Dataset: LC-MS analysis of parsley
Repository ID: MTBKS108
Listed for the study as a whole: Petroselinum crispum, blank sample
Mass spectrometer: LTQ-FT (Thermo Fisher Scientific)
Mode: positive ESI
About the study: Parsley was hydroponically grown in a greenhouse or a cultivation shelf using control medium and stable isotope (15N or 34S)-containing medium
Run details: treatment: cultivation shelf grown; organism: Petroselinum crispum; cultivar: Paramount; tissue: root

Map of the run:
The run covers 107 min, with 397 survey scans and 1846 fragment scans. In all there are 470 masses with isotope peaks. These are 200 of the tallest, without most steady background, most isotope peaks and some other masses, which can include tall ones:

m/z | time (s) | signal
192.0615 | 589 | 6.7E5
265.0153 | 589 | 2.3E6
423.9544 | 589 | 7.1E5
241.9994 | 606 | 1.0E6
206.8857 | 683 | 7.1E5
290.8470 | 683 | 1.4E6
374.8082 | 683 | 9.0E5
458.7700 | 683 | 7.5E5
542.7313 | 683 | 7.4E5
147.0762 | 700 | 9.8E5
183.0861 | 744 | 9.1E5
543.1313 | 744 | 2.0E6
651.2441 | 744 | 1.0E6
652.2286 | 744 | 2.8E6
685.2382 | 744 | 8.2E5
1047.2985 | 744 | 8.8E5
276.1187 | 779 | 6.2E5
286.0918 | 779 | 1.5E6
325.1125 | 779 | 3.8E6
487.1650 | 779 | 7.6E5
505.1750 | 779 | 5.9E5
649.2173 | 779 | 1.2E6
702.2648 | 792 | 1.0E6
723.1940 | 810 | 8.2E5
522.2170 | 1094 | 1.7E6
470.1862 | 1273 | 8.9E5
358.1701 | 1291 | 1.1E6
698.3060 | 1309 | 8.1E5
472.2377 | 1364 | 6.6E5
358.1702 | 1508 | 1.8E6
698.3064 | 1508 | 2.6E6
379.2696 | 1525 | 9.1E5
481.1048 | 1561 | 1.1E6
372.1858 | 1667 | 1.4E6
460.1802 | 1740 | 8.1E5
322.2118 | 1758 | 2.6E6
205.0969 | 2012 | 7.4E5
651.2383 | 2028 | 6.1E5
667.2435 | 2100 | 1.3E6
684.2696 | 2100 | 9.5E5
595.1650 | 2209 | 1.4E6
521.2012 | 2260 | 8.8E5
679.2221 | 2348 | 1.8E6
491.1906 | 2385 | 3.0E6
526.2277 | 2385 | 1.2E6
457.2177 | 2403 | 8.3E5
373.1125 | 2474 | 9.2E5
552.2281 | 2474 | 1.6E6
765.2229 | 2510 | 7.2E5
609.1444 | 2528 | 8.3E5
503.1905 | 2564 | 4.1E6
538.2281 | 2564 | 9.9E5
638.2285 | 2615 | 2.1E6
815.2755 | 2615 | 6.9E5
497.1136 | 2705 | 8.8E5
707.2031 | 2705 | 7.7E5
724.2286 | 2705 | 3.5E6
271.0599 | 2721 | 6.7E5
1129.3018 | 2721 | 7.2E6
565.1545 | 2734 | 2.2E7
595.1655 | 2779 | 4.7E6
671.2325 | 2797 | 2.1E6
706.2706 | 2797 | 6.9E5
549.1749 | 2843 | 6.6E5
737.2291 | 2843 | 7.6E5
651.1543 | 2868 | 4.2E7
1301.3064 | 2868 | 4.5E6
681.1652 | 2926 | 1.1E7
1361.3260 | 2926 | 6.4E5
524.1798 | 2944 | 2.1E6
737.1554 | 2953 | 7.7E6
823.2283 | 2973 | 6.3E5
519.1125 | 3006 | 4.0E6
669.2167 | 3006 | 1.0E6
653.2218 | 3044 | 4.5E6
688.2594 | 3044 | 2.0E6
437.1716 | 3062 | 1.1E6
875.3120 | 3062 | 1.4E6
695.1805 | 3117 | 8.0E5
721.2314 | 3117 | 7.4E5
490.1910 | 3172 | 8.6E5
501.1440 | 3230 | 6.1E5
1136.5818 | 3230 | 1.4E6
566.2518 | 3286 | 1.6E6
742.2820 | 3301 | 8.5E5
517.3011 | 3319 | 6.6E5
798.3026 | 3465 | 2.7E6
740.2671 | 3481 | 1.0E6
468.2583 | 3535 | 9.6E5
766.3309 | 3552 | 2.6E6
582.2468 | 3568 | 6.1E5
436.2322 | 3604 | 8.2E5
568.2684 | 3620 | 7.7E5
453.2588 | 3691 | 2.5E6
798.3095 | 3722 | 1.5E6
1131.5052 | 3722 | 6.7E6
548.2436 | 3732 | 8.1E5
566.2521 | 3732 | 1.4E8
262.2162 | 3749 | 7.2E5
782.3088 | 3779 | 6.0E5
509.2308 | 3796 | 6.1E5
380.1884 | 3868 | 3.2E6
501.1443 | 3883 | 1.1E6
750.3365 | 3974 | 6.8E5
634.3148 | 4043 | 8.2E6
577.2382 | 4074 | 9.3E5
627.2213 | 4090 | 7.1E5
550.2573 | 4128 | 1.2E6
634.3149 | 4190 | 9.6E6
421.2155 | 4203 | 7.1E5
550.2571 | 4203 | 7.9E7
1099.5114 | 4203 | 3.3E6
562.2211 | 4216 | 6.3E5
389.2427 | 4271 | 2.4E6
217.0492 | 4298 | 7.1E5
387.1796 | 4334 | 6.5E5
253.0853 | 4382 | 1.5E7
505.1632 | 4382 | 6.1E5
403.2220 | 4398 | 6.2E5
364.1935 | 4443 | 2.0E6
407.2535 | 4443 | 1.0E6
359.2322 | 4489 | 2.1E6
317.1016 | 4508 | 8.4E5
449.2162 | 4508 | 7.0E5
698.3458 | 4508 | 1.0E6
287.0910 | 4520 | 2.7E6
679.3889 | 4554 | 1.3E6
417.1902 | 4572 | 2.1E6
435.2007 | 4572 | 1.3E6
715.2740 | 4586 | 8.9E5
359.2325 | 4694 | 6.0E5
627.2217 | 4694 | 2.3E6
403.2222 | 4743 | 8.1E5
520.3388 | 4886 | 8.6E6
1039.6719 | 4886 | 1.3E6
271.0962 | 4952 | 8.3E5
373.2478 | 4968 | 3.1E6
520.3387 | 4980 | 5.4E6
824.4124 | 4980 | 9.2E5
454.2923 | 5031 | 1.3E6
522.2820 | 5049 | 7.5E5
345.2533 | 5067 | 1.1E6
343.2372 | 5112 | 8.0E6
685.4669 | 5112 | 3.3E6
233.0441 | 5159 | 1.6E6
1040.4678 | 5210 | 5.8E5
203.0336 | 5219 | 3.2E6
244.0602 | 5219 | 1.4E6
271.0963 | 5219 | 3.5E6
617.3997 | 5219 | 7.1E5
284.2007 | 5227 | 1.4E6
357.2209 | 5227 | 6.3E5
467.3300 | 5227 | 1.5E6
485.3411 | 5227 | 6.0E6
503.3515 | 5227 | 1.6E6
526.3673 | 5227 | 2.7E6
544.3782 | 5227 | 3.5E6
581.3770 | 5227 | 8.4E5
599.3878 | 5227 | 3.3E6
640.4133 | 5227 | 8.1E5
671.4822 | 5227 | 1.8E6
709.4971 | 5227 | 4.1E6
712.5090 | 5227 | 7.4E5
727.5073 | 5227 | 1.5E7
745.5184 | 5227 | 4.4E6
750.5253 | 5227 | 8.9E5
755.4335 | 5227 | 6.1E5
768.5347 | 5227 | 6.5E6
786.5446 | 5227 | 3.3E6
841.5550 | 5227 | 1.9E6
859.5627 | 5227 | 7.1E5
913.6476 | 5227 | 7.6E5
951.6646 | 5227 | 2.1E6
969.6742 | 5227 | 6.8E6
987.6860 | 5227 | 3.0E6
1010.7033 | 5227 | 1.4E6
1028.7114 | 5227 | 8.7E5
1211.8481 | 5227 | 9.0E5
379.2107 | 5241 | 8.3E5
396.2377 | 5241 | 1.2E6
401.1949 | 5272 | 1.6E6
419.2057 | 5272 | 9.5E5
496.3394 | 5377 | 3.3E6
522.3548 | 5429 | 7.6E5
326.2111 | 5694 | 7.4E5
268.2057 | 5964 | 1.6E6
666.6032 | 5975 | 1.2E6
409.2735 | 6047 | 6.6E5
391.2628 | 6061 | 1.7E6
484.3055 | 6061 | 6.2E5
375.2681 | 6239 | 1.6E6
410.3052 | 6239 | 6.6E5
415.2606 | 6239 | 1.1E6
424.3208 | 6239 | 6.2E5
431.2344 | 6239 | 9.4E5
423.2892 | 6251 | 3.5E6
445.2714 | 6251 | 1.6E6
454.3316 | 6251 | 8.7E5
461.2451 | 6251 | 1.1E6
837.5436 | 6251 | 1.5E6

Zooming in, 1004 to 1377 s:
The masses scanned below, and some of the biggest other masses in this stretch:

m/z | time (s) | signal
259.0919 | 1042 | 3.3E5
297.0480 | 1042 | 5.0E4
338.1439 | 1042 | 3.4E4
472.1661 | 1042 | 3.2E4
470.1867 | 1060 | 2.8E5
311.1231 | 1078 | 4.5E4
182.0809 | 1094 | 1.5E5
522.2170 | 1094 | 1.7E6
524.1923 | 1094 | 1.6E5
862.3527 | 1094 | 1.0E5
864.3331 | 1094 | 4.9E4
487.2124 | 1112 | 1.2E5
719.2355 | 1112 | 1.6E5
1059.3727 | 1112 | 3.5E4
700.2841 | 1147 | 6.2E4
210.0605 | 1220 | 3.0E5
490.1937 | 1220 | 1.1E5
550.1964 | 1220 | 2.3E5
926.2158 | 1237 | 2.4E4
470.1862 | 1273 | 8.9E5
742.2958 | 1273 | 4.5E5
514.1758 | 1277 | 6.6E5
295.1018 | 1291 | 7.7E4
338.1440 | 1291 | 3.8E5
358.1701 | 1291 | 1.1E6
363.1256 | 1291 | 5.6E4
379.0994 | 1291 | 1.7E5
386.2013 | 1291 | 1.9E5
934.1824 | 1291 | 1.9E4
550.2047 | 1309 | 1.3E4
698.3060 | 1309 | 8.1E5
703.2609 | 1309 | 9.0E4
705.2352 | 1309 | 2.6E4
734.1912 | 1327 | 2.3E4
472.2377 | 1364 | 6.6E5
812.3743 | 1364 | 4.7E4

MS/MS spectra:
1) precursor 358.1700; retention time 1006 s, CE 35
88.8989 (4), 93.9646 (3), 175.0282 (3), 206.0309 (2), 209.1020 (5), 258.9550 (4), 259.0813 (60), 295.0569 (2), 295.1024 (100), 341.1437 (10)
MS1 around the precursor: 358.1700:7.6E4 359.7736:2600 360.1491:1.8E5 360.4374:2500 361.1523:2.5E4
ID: Best ion formula, uncertain: C13H28NO10+. Confidence 0.69. Class: Organooxygen compounds.
Fragment ions: m/z 209.1020 C8H17O6+; m/z 259.0813 C11H15O7+; m/z 295.1024 C11H19O9+; m/z 341.1437 C13H25O10+ (loss of NH3)

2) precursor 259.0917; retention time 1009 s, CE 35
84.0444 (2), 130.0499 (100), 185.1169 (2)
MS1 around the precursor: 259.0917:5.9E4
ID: The ion is C10H15N2O6+. Confidence 1.00.
Fragment ions: m/z 130.0499 C5H8NO3+

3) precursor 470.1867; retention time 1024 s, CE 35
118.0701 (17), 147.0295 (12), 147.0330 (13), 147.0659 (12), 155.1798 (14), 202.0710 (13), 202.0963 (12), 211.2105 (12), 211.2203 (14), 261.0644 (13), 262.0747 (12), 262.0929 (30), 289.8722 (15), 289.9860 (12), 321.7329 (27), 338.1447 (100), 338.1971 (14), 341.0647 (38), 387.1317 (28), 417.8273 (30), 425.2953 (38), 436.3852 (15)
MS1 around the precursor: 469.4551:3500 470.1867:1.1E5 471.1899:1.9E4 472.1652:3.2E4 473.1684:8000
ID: Best ion formula, uncertain: C18H32NO13+.

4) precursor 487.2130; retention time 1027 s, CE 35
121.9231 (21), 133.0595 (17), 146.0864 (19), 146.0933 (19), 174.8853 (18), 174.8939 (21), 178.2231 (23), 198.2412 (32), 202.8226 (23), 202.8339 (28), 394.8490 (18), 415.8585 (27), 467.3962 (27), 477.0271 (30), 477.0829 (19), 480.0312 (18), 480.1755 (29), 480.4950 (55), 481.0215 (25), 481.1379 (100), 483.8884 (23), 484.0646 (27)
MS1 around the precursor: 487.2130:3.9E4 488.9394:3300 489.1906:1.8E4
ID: Best ion formula, uncertain: C18H35N2O13+. Another ion of the same compound would help confirm this. Some main peaks are unassigned, so the spectrum may be mixed.

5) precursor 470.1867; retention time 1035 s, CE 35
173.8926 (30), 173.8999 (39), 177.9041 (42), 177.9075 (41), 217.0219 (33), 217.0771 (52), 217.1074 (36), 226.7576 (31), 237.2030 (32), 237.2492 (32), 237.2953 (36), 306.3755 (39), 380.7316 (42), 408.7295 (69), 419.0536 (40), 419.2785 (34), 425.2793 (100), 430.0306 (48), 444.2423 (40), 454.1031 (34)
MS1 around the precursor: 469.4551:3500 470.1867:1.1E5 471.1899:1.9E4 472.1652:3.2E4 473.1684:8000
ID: Best ion formula, uncertain: C18H32NO13+. This scan alone may not settle the call. Some main peaks are unassigned, so the spectrum may be mixed.

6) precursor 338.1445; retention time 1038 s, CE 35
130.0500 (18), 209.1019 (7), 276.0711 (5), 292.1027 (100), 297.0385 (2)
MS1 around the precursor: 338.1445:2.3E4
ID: Precursor loses C2H6O to 292.1027.

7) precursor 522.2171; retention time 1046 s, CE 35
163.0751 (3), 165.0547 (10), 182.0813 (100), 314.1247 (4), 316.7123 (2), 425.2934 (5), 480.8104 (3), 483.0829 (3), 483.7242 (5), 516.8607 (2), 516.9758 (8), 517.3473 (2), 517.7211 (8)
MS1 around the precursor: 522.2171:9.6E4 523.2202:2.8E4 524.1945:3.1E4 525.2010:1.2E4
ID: Candidate ion formulas, none certain: C22H36NO13+, score 0.27.

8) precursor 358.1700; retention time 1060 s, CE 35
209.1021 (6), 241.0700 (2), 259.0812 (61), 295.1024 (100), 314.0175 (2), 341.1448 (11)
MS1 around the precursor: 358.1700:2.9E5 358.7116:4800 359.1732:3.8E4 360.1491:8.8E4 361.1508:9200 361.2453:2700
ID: Best ion formula, uncertain: C13H28NO10+. Confidence 0.69.
Fragment ions: m/z 209.1021 C8H17O6+; m/z 259.0812 C11H15O7+; m/z 295.1024 C11H19O9+; m/z 341.1448 C13H25O10+ (loss of NH3)

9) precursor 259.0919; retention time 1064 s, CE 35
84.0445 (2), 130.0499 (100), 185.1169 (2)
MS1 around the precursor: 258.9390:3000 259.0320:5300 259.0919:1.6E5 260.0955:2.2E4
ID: The ion is C10H15N2O6+. Confidence 0.99.
Fragment ions: m/z 130.0499 C5H8NO3+

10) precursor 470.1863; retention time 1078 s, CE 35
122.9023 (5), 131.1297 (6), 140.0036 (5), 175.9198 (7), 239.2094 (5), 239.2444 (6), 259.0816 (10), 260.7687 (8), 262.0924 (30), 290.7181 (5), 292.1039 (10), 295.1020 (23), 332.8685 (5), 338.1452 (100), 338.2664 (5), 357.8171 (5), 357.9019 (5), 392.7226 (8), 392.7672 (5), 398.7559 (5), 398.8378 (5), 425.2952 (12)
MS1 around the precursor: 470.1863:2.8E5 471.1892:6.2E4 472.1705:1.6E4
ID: Best ion formula, uncertain: C18H32NO13+. Confidence 0.57.
Fragment ions: m/z 259.0816 C11H15O7+; m/z 262.0924 C10H16NO7+; m/z 292.1039 C11H18NO8+; m/z 295.1020 C11H19O9+; m/z 338.1452 C13H24NO9+

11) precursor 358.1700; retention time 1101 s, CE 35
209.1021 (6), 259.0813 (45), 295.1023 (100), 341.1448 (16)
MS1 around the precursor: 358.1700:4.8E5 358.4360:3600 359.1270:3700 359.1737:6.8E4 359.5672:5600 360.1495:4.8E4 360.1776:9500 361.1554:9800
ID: Best ion formula, uncertain: C13H28NO10+. Confidence 0.69.
Fragment ions: m/z 209.1021 C8H17O6+; m/z 259.0813 C11H15O7+; m/z 295.1023 C11H19O9+; m/z 341.1448 C13H25O10+ (loss of NH3)

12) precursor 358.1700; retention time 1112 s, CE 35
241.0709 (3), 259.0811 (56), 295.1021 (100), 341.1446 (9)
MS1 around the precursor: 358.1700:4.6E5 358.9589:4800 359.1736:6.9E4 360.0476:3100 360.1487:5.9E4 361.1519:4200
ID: Best ion formula, uncertain: C13H28NO10+. Confidence 0.69.
Fragment ions: m/z 259.0811 C11H15O7+; m/z 295.1021 C11H19O9+; m/z 341.1446 C13H25O10+ (loss of NH3)

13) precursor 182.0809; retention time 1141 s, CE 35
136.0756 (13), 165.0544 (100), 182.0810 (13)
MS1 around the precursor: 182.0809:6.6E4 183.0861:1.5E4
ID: The ion is C9H12NO3+. This scan alone may not settle the call. Confidence 0.96.
Fragment ions: m/z 136.0756 C8H10NO+ (loss of CH2O2); m/z 165.0544 C9H9O3+ (loss of NH3); m/z 182.0810 C9H12NO3+ precursor

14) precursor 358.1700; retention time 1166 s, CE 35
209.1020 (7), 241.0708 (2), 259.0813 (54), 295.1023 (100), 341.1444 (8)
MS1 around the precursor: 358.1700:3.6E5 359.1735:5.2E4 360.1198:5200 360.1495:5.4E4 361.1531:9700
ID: Best ion formula, uncertain: C13H28NO10+. Confidence 0.69.
Fragment ions: m/z 209.1020 C8H17O6+; m/z 259.0813 C11H15O7+; m/z 295.1023 C11H19O9+; m/z 341.1444 C13H25O10+ (loss of NH3)

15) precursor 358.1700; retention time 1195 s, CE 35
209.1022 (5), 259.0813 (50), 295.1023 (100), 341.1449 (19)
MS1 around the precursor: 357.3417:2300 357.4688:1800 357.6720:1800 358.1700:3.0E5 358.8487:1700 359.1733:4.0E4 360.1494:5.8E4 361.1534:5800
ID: Best ion formula, uncertain: C13H28NO10+. Confidence 0.69.
Fragment ions: m/z 209.1022 C8H17O6+; m/z 259.0813 C11H15O7+; m/z 295.1023 C11H19O9+; m/z 341.1449 C13H25O10+ (loss of NH3)

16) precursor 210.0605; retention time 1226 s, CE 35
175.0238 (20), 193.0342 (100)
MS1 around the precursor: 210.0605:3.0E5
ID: The ion is C6H12NO7+. Confidence 1.00.
Fragment ions: m/z 175.0238 C6H7O6+ (loss of H2O + NH3); m/z 193.0342 C6H9O7+ (loss of NH3)
Structure candidates for C6H8O7 [M+NH4]+, most likely first: Citric acid, O=C(O)CC(O)(CC(=O)O)C(=O)O 0.26; other 0.74

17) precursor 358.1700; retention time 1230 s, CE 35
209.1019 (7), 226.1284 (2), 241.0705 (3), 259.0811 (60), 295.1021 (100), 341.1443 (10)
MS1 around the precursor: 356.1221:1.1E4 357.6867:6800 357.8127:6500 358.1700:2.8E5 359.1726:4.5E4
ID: Best ion formula, uncertain: C13H28NO10+. Confidence 0.69.
Fragment ions: m/z 209.1019 C8H17O6+; m/z 259.0811 C11H15O7+; m/z 295.1021 C11H19O9+; m/z 341.1443 C13H25O10+ (loss of NH3)

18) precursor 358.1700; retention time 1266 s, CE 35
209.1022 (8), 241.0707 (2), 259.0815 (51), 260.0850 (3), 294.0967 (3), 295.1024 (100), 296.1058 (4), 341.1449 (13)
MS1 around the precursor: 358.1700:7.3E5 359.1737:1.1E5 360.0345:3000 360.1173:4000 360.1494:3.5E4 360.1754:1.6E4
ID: Best ion formula, uncertain: C13H28NO10+. Confidence 0.69.
Fragment ions: m/z 209.1022 C8H17O6+; m/z 259.0815 C11H15O7+; m/z 295.1024 C11H19O9+; m/z 341.1449 C13H25O10+ (loss of NH3)

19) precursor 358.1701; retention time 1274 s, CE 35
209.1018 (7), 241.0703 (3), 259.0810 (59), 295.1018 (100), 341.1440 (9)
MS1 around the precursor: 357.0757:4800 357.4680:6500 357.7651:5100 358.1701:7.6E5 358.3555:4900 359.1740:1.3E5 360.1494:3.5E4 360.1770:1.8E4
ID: Best ion formula, uncertain: C13H28NO10+. Confidence 0.69.
Fragment ions: m/z 209.1018 C8H17O6+; m/z 259.0810 C11H15O7+; m/z 295.1018 C11H19O9+; m/z 341.1440 C13H25O10+ (loss of NH3)

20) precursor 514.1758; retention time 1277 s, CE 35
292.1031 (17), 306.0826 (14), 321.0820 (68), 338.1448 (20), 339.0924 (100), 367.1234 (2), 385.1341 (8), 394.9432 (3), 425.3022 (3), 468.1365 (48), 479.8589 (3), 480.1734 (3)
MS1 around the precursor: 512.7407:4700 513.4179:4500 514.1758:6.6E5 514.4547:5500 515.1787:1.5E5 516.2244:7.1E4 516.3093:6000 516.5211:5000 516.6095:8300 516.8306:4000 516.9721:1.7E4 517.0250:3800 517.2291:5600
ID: Precursor ion composition C19H32NO15+; no structure assigned.
Fragment ions: m/z 292.1031 C11H18NO8+; m/z 306.0826 C11H16NO9+; m/z 321.0820 C12H17O10+; m/z 338.1448 C13H24NO9+; m/z 339.0924 C12H19O11+; m/z 385.1341 C14H25O12+; m/z 468.1365 C17H26NO14+ (loss of C2H6O)

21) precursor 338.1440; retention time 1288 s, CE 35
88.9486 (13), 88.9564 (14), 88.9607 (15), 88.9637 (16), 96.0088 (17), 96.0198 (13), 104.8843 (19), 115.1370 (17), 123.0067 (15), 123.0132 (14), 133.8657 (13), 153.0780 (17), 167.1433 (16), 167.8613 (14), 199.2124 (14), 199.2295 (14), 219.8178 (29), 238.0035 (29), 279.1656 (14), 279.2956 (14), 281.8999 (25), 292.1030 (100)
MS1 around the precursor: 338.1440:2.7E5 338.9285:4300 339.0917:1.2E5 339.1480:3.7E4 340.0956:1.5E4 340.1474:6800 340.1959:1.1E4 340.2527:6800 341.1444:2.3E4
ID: Precursor loses C2H6O to 292.1030.

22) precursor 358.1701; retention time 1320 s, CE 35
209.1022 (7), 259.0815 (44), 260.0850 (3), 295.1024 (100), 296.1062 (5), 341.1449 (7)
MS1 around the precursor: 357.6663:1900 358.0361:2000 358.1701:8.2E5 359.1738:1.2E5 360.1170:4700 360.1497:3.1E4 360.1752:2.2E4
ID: Best ion formula, uncertain: C13H28NO10+. Confidence 0.69.
Fragment ions: m/z 209.1022 C8H17O6+; m/z 259.0815 C11H15O7+; m/z 295.1024 C11H19O9+; m/z 341.1449 C13H25O10+ (loss of NH3)

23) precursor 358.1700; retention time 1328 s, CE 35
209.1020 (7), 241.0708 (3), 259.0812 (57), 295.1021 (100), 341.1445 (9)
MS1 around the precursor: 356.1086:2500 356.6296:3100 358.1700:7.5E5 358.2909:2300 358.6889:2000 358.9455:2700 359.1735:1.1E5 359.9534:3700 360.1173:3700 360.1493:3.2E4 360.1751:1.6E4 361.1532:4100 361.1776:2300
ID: Best ion formula, uncertain: C13H28NO10+. Confidence 0.69.
Fragment ions: m/z 209.1020 C8H17O6+; m/z 259.0812 C11H15O7+; m/z 295.1021 C11H19O9+; m/z 341.1445 C13H25O10+ (loss of NH3)

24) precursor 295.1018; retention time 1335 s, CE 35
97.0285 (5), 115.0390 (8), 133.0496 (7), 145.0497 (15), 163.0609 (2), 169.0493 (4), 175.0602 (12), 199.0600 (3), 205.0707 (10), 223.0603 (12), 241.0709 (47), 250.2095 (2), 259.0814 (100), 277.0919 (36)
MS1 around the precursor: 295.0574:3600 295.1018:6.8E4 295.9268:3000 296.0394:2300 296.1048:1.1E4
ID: This mass peaks at the same time as that of scan 1, whose fragments include this mass, so it may be a piece broken off in the ion source. From this scan alone: The ion is C11H19O9+. Confidence 0.97.
Fragment ions: m/z 97.0285 C5H5O2+; m/z 115.0390 C5H7O3+; m/z 133.0496 C5H9O4+; m/z 145.0497 C6H9O4+; m/z 175.0602 C7H11O5+; m/z 205.0707 C8H13O6+ (loss of C3H6O3); m/z 223.0603 C11H11O5+; m/z 241.0709 C11H13O6+ (loss of 3 H2O); m/z 259.0814 C11H15O7+ (loss of 2 H2O); m/z 277.0919 C11H17O8+ (loss of H2O)

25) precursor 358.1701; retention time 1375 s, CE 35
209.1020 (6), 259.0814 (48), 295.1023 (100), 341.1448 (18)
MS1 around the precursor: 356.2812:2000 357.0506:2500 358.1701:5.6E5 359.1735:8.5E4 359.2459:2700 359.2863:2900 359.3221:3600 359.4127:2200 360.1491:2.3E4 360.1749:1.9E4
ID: Best ion formula, uncertain: C13H28NO10+. Confidence 0.69.
Fragment ions: m/z 209.1020 C8H17O6+; m/z 259.0814 C11H15O7+; m/z 295.1023 C11H19O9+; m/z 341.1448 C13H25O10+ (loss of NH3)

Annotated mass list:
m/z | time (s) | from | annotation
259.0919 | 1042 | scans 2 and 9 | C10H15N2O6+
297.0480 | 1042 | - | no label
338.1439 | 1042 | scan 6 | no label
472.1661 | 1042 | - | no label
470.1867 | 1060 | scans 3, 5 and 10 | tentatively C18H32NO13+
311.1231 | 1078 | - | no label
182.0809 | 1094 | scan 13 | probably C9H12NO3+
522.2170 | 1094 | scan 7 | no label
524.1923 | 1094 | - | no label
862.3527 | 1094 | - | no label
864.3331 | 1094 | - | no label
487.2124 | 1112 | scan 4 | tentatively C18H35N2O13+ (the spectrum may be mixed)
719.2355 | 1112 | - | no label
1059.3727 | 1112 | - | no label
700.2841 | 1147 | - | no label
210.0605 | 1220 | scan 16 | C6H12NO7+
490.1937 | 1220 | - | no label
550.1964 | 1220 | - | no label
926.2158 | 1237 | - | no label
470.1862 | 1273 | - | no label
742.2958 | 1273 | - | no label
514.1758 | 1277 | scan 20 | C19H32NO15+
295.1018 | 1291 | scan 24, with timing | C11H19O9+, probably an in-source fragment of the molecule that gives 358.1701 (tentatively C13H24O10)
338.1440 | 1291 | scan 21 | no label
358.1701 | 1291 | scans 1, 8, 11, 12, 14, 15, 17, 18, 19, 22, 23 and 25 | tentatively C13H28NO10+, which with 363.1256, 379.0994 and 295.1018 fits [M+NH4]+ of C13H24O10
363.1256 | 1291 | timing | probably [M+Na]+ of the molecule that gives 358.1701 (tentatively C13H24O10)
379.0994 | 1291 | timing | probably [M+K]+ of the molecule that gives 358.1701 (tentatively C13H24O10)
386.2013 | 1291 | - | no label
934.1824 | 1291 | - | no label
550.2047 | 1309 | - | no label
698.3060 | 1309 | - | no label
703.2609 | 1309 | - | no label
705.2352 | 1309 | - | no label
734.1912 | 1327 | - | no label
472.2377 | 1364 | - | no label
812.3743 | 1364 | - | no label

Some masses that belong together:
- At 1291 s, 4 masses probably come from one molecule, C13H24O10: 358.1701 [M+NH4]+, 363.1256 [M+Na]+, 379.0994 [M+K]+ and 295.1018 fragment.